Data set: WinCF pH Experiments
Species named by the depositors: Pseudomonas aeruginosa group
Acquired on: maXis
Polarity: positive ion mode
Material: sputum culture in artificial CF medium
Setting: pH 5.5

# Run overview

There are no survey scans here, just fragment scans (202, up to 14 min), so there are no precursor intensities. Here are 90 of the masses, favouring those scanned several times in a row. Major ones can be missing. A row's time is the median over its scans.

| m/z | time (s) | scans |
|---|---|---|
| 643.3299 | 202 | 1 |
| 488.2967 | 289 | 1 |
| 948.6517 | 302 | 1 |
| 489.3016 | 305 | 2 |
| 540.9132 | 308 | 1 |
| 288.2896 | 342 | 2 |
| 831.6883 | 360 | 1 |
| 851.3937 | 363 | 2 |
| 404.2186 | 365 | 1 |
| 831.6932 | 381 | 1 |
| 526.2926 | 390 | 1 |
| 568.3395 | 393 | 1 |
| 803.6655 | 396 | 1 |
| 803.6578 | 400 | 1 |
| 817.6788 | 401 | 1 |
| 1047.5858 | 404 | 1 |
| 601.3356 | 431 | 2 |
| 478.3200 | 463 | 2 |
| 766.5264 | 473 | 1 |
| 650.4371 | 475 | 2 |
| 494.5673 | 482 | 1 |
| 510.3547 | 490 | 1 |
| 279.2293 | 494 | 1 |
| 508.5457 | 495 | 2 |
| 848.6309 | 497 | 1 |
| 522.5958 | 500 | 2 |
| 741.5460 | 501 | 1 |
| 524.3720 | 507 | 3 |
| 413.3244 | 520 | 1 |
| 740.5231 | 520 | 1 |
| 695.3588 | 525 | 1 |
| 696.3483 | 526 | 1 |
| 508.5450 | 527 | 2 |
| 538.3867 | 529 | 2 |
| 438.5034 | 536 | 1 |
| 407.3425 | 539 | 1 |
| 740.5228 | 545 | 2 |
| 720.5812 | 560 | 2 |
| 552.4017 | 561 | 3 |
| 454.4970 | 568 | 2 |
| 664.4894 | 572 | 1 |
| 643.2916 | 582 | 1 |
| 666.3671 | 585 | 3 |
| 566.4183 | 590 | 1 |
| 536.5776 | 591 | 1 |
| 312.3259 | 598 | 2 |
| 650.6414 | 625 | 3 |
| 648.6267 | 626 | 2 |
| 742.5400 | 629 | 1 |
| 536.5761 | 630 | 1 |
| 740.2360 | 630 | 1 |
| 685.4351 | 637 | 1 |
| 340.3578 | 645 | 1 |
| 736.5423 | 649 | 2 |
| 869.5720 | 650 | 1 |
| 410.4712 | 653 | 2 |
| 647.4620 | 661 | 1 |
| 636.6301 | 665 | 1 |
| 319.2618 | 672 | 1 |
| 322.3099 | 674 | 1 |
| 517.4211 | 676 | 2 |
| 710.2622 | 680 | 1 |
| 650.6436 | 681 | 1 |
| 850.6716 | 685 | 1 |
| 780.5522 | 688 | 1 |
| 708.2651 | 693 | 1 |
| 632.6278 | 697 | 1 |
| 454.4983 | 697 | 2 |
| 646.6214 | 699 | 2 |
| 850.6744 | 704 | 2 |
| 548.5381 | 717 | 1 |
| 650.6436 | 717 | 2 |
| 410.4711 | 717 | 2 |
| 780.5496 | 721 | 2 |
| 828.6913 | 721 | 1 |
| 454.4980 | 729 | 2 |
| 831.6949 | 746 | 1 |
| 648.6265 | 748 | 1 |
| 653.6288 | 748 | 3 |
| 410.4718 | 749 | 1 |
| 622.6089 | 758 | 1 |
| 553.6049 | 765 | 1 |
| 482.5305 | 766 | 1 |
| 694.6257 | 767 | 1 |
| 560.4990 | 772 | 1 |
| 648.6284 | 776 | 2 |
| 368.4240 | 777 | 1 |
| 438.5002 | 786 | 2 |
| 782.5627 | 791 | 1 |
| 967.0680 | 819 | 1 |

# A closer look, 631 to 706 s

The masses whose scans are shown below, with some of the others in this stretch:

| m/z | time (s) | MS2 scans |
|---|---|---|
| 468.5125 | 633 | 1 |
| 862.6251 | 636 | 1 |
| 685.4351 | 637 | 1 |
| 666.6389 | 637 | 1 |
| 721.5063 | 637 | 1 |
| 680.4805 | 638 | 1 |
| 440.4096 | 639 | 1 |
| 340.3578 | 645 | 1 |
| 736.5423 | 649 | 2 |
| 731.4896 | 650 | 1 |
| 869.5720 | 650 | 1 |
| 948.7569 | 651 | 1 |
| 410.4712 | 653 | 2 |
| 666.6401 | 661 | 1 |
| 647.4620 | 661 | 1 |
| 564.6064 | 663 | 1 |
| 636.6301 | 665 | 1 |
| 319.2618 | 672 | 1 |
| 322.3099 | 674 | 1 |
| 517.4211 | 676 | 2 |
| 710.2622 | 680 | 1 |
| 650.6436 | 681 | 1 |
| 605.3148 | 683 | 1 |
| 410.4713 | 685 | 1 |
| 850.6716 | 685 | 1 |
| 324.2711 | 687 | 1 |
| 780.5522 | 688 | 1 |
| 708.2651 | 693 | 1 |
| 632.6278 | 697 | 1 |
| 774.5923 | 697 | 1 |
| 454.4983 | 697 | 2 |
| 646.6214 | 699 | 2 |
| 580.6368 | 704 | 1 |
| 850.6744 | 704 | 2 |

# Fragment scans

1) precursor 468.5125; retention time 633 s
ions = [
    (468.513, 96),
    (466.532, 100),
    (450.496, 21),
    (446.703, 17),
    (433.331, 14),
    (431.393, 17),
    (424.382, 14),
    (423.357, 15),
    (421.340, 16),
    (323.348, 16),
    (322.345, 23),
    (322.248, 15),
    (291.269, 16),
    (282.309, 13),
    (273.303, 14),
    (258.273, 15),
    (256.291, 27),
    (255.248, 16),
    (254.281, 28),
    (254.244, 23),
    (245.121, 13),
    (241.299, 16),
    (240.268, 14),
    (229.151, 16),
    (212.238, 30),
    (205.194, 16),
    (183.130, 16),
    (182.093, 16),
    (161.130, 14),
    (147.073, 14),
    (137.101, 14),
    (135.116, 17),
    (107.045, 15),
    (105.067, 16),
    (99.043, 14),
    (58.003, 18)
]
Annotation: Tentative composition C31H66NO+. A better scan would help confirm this. Some main peaks are unassigned, so the spectrum may be mixed.

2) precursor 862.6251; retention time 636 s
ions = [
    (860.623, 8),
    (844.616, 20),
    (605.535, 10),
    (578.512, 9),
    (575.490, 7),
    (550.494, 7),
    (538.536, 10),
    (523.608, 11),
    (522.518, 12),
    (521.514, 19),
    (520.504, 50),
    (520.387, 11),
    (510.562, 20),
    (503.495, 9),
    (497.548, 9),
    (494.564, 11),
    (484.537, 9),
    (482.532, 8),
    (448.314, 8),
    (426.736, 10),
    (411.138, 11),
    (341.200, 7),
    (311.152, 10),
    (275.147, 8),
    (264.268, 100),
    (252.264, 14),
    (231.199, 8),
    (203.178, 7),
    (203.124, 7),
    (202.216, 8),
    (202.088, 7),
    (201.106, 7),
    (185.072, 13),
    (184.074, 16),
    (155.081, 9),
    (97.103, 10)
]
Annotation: Likely formula C46H87NO13 ([M+H]+, ion C46H88NO13+). Confidence 0.99.

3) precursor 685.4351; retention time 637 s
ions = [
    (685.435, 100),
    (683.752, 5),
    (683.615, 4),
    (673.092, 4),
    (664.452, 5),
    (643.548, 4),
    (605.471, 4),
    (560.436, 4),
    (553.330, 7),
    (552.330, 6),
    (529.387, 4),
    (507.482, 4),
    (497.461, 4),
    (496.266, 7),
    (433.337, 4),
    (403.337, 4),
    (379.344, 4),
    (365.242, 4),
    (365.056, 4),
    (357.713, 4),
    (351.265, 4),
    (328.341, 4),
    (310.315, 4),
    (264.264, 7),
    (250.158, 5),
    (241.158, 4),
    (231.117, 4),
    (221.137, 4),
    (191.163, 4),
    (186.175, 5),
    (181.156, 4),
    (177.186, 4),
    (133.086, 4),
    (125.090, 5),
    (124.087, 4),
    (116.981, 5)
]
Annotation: The ion is C42H63NaO4P+. This ion alone may not settle the call.

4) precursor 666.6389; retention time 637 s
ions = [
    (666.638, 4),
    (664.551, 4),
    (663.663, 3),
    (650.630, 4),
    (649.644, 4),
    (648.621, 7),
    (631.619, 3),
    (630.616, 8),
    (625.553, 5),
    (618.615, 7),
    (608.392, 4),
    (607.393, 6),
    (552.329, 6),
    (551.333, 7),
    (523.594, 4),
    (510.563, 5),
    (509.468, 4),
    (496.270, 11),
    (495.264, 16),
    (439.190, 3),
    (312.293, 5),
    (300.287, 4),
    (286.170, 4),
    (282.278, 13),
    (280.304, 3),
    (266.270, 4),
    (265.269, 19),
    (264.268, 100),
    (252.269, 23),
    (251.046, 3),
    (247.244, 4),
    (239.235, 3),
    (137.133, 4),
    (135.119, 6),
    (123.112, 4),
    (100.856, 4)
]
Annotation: Probably Cer 42:1;O3, C42H83NO4, as [M+H]+. Confidence 0.75.

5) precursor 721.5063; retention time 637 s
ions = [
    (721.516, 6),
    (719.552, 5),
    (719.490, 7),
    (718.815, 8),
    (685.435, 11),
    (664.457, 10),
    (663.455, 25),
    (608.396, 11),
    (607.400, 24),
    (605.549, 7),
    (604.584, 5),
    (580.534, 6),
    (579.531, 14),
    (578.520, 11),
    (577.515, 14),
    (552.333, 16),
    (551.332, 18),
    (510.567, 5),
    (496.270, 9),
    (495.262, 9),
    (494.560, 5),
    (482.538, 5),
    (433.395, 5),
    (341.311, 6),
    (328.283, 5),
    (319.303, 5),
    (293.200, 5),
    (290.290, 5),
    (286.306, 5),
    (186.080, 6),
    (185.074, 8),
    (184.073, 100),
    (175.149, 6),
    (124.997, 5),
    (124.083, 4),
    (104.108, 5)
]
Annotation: Tentative composition C44H70N2O4P+. This ion alone may not settle the call. Confidence 0.74.

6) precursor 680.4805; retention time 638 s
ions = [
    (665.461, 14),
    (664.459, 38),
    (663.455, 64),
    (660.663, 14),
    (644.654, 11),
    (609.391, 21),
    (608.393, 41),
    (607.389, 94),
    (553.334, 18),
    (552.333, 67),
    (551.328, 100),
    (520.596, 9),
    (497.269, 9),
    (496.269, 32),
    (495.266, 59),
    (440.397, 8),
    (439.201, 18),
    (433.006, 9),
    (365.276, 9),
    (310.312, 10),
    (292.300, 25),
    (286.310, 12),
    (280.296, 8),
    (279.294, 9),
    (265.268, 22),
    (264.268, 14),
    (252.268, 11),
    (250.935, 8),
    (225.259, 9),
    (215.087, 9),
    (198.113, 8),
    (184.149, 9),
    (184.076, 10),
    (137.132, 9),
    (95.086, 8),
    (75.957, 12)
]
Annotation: Tentative composition C42H67NO4P+. Confidence 0.64.

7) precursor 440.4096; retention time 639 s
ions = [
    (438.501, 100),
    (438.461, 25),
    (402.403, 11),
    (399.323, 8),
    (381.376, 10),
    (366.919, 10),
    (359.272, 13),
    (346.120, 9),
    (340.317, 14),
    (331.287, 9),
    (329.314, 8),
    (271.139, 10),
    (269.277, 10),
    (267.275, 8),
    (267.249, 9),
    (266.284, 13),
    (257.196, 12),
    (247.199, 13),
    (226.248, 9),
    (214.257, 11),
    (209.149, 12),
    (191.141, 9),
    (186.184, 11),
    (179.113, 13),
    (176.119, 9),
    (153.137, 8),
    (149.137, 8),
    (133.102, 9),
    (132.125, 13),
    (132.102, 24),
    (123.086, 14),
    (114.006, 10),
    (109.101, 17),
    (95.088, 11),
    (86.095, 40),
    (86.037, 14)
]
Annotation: Tentative composition C27H54NO3+. Some main peaks are unassigned, so the spectrum may be mixed.

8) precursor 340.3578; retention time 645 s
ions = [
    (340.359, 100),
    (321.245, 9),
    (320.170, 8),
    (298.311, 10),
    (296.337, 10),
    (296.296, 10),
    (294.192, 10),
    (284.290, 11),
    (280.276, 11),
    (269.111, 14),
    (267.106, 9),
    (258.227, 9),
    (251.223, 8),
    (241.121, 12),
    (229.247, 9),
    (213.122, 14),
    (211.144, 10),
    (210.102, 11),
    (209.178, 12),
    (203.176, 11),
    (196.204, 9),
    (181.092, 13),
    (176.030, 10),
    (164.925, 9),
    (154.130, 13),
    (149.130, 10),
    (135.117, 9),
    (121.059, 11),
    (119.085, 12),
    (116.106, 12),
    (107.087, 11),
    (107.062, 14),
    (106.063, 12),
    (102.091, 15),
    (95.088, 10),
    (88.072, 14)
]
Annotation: Tentative composition C22H46NO+. A better scan would help confirm this. Some main peaks are unassigned, so the spectrum may be mixed.

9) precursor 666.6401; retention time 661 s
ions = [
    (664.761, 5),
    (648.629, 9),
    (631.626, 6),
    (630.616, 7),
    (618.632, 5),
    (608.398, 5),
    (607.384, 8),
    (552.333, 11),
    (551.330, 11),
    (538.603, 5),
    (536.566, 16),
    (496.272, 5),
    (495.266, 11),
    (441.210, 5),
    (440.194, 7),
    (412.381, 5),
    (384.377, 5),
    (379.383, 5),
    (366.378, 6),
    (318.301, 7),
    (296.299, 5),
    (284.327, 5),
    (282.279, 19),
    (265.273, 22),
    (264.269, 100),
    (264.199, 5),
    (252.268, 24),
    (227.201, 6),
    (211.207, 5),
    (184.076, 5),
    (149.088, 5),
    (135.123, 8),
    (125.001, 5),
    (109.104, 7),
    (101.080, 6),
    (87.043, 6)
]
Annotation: Probably Cer 42:1;O3, C42H83NO4, as [M+H]+. Confidence 0.75.

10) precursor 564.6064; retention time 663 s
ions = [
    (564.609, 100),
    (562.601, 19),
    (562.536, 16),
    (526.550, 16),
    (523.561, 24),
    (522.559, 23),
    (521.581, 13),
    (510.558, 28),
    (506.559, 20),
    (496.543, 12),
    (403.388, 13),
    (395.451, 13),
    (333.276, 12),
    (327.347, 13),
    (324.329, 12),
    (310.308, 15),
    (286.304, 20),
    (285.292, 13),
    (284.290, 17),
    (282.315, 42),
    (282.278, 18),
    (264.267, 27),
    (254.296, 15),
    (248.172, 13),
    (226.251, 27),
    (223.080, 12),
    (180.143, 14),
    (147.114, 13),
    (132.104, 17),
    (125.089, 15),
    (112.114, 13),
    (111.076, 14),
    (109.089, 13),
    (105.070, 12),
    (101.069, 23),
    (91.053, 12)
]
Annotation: Tentative composition C38H78NO+. A better scan would help confirm this. Some main peaks are unassigned, so the spectrum may be mixed.

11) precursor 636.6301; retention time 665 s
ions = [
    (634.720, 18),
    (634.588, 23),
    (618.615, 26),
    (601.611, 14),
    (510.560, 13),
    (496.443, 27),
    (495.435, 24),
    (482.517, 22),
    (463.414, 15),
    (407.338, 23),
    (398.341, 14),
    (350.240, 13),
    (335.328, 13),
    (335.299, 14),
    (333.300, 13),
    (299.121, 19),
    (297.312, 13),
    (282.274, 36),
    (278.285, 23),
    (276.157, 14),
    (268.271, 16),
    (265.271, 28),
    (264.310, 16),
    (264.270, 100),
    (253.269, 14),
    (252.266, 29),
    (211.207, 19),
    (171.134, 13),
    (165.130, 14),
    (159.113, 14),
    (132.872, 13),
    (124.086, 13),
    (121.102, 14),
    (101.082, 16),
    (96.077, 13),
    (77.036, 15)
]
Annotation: Likely formula C41H81NO3 ([M+H]+, ion C41H82NO3+). Some main peaks are unassigned, so the spectrum may be mixed.

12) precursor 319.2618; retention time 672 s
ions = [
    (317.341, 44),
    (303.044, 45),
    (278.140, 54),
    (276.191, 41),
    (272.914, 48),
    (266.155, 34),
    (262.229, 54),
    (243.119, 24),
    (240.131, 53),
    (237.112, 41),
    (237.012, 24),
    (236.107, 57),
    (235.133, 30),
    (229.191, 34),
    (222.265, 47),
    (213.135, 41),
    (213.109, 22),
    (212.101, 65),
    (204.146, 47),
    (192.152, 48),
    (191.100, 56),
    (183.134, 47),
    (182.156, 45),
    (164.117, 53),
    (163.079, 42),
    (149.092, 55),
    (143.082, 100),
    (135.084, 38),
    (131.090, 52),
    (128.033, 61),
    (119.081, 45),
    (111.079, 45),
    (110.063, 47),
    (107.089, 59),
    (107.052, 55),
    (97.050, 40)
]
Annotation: Fragments with one fitting formula: 119.081 C4H11N2O2+, 97.050 C3H5N4+.

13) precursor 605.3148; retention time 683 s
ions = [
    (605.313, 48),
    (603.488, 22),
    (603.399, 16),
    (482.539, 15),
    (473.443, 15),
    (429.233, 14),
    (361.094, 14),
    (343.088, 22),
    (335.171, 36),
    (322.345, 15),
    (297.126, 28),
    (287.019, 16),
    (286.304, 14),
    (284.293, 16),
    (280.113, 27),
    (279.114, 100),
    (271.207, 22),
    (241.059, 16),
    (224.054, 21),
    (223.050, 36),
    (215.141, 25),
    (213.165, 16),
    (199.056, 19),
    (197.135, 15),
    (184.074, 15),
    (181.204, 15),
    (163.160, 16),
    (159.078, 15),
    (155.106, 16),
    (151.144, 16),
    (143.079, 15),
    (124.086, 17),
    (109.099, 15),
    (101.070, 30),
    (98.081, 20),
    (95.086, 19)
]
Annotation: [M+H]+ of C33H50O6P2; best candidate, uncertain: Bis (2,4-di-tert-butylphenyl) pentaerythritol diphosphite, CC(C)(C)c1ccc(OP2OCC3(CO2)COP(Oc2ccc(C(C)(C)C)cc2C(C)(C)C)OC3)c(C(C)(C)C)c1.

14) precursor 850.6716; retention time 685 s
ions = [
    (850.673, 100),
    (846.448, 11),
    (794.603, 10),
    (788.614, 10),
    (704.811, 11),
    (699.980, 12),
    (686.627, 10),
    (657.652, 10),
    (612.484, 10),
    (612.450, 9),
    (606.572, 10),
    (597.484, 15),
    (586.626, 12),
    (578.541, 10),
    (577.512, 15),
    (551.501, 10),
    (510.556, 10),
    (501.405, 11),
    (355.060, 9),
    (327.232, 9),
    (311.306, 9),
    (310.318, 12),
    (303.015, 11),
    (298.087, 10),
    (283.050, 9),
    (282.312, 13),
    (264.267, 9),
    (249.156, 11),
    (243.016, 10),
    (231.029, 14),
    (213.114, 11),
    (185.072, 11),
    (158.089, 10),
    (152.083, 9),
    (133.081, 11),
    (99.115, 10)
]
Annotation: The ion is C48H93NNaO9+. This ion alone may not settle the call.

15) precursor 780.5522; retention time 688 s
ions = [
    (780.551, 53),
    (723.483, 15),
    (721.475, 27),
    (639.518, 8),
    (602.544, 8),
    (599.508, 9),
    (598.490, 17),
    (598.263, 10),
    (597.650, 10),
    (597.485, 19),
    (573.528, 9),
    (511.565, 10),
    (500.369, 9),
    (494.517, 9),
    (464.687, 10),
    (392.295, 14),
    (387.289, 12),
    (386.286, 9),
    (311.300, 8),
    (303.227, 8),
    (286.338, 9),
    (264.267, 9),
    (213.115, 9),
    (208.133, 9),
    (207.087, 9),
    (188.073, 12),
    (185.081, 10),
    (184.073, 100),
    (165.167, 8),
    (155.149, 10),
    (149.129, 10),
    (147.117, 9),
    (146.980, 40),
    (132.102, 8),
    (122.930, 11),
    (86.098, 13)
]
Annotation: Likely formula C44H78NO8P ([M+H]+, ion C44H79NO8P+). Confidence 0.88. Class: Glycerophospholipids.

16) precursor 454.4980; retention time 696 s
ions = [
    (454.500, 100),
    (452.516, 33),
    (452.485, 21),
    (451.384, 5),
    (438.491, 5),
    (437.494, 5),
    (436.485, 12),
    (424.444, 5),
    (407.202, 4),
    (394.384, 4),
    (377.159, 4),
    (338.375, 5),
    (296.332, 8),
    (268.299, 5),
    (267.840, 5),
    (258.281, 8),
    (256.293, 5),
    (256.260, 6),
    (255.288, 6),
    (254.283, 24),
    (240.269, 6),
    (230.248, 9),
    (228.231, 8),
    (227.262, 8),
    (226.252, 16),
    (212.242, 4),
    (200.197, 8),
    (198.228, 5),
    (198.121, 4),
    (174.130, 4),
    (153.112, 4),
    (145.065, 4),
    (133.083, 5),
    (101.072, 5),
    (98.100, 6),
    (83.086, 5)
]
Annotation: Tentative composition C30H64NO+.

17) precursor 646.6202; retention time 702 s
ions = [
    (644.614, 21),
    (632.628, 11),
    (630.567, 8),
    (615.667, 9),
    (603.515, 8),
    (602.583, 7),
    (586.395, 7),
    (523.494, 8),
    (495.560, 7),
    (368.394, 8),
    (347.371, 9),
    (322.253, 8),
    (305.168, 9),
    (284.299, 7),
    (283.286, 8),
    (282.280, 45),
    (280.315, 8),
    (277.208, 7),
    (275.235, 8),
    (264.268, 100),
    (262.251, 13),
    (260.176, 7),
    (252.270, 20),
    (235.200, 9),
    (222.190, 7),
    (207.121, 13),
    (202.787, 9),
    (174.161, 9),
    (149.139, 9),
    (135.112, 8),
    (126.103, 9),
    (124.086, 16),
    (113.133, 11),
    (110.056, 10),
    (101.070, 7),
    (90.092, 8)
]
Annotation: Fragments with one fitting formula: 149.139 C5H17N4O+, 113.133 C8H17+, 101.070 C4H9N2O+, 90.092 C4H12NO+.

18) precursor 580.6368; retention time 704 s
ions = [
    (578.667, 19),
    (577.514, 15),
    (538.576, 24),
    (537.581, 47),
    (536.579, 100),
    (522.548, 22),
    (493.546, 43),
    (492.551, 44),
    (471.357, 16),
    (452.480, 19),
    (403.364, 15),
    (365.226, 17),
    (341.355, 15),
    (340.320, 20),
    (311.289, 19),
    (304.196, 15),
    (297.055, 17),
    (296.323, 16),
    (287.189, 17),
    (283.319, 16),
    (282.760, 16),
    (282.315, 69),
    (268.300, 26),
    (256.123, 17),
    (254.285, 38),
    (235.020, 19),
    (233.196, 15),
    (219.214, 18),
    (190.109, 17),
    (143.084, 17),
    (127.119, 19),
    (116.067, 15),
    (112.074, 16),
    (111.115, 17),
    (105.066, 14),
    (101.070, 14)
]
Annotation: Tentative composition C39H82NO+. A better scan would help confirm this.

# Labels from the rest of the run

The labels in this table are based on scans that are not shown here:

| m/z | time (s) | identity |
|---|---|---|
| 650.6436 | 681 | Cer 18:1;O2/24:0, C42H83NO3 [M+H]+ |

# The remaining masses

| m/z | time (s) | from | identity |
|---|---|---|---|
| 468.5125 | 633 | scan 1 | tentatively C31H66NO+ (the spectrum may be mixed) |
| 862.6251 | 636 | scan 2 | probably C46H87NO13 [M+H]+ |
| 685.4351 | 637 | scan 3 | probably C42H63NaO4P+ |
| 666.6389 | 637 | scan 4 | likely Cer 42:1;O3, C42H83NO4 [M+H]+ |
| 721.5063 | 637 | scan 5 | tentatively C44H70N2O4P+ |
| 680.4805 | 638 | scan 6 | tentatively C42H67NO4P+ |
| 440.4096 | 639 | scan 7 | tentatively C27H54NO3+ (the spectrum may be mixed) |
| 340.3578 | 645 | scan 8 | tentatively C22H46NO+ (the spectrum may be mixed) |
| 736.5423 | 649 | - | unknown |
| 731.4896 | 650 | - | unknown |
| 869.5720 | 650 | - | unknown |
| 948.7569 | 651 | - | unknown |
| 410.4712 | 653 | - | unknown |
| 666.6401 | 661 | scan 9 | likely Cer 42:1;O3, C42H83NO4 [M+H]+ |
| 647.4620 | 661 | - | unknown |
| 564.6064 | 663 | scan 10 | tentatively C38H78NO+ (the spectrum may be mixed) |
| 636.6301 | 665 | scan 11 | probably C41H81NO3 [M+H]+ (the spectrum may be mixed) |
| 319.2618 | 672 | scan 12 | unknown |
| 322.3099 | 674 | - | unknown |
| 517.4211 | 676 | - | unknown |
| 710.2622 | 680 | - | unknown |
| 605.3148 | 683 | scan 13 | tentatively Bis (2,4-di-tert-butylphenyl) pentaerythritol diphosphite, C33H50O6P2 [M+H]+, usually a lab contaminant |
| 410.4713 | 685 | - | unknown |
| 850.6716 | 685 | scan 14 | probably C48H93NNaO9+ |
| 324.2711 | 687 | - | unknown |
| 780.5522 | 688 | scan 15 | probably C44H78NO8P [M+H]+ |
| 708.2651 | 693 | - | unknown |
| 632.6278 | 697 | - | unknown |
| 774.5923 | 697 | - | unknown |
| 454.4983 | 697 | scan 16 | tentatively C30H64NO+ |
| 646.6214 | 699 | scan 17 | unknown |
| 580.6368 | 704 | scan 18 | tentatively C39H82NO+ |
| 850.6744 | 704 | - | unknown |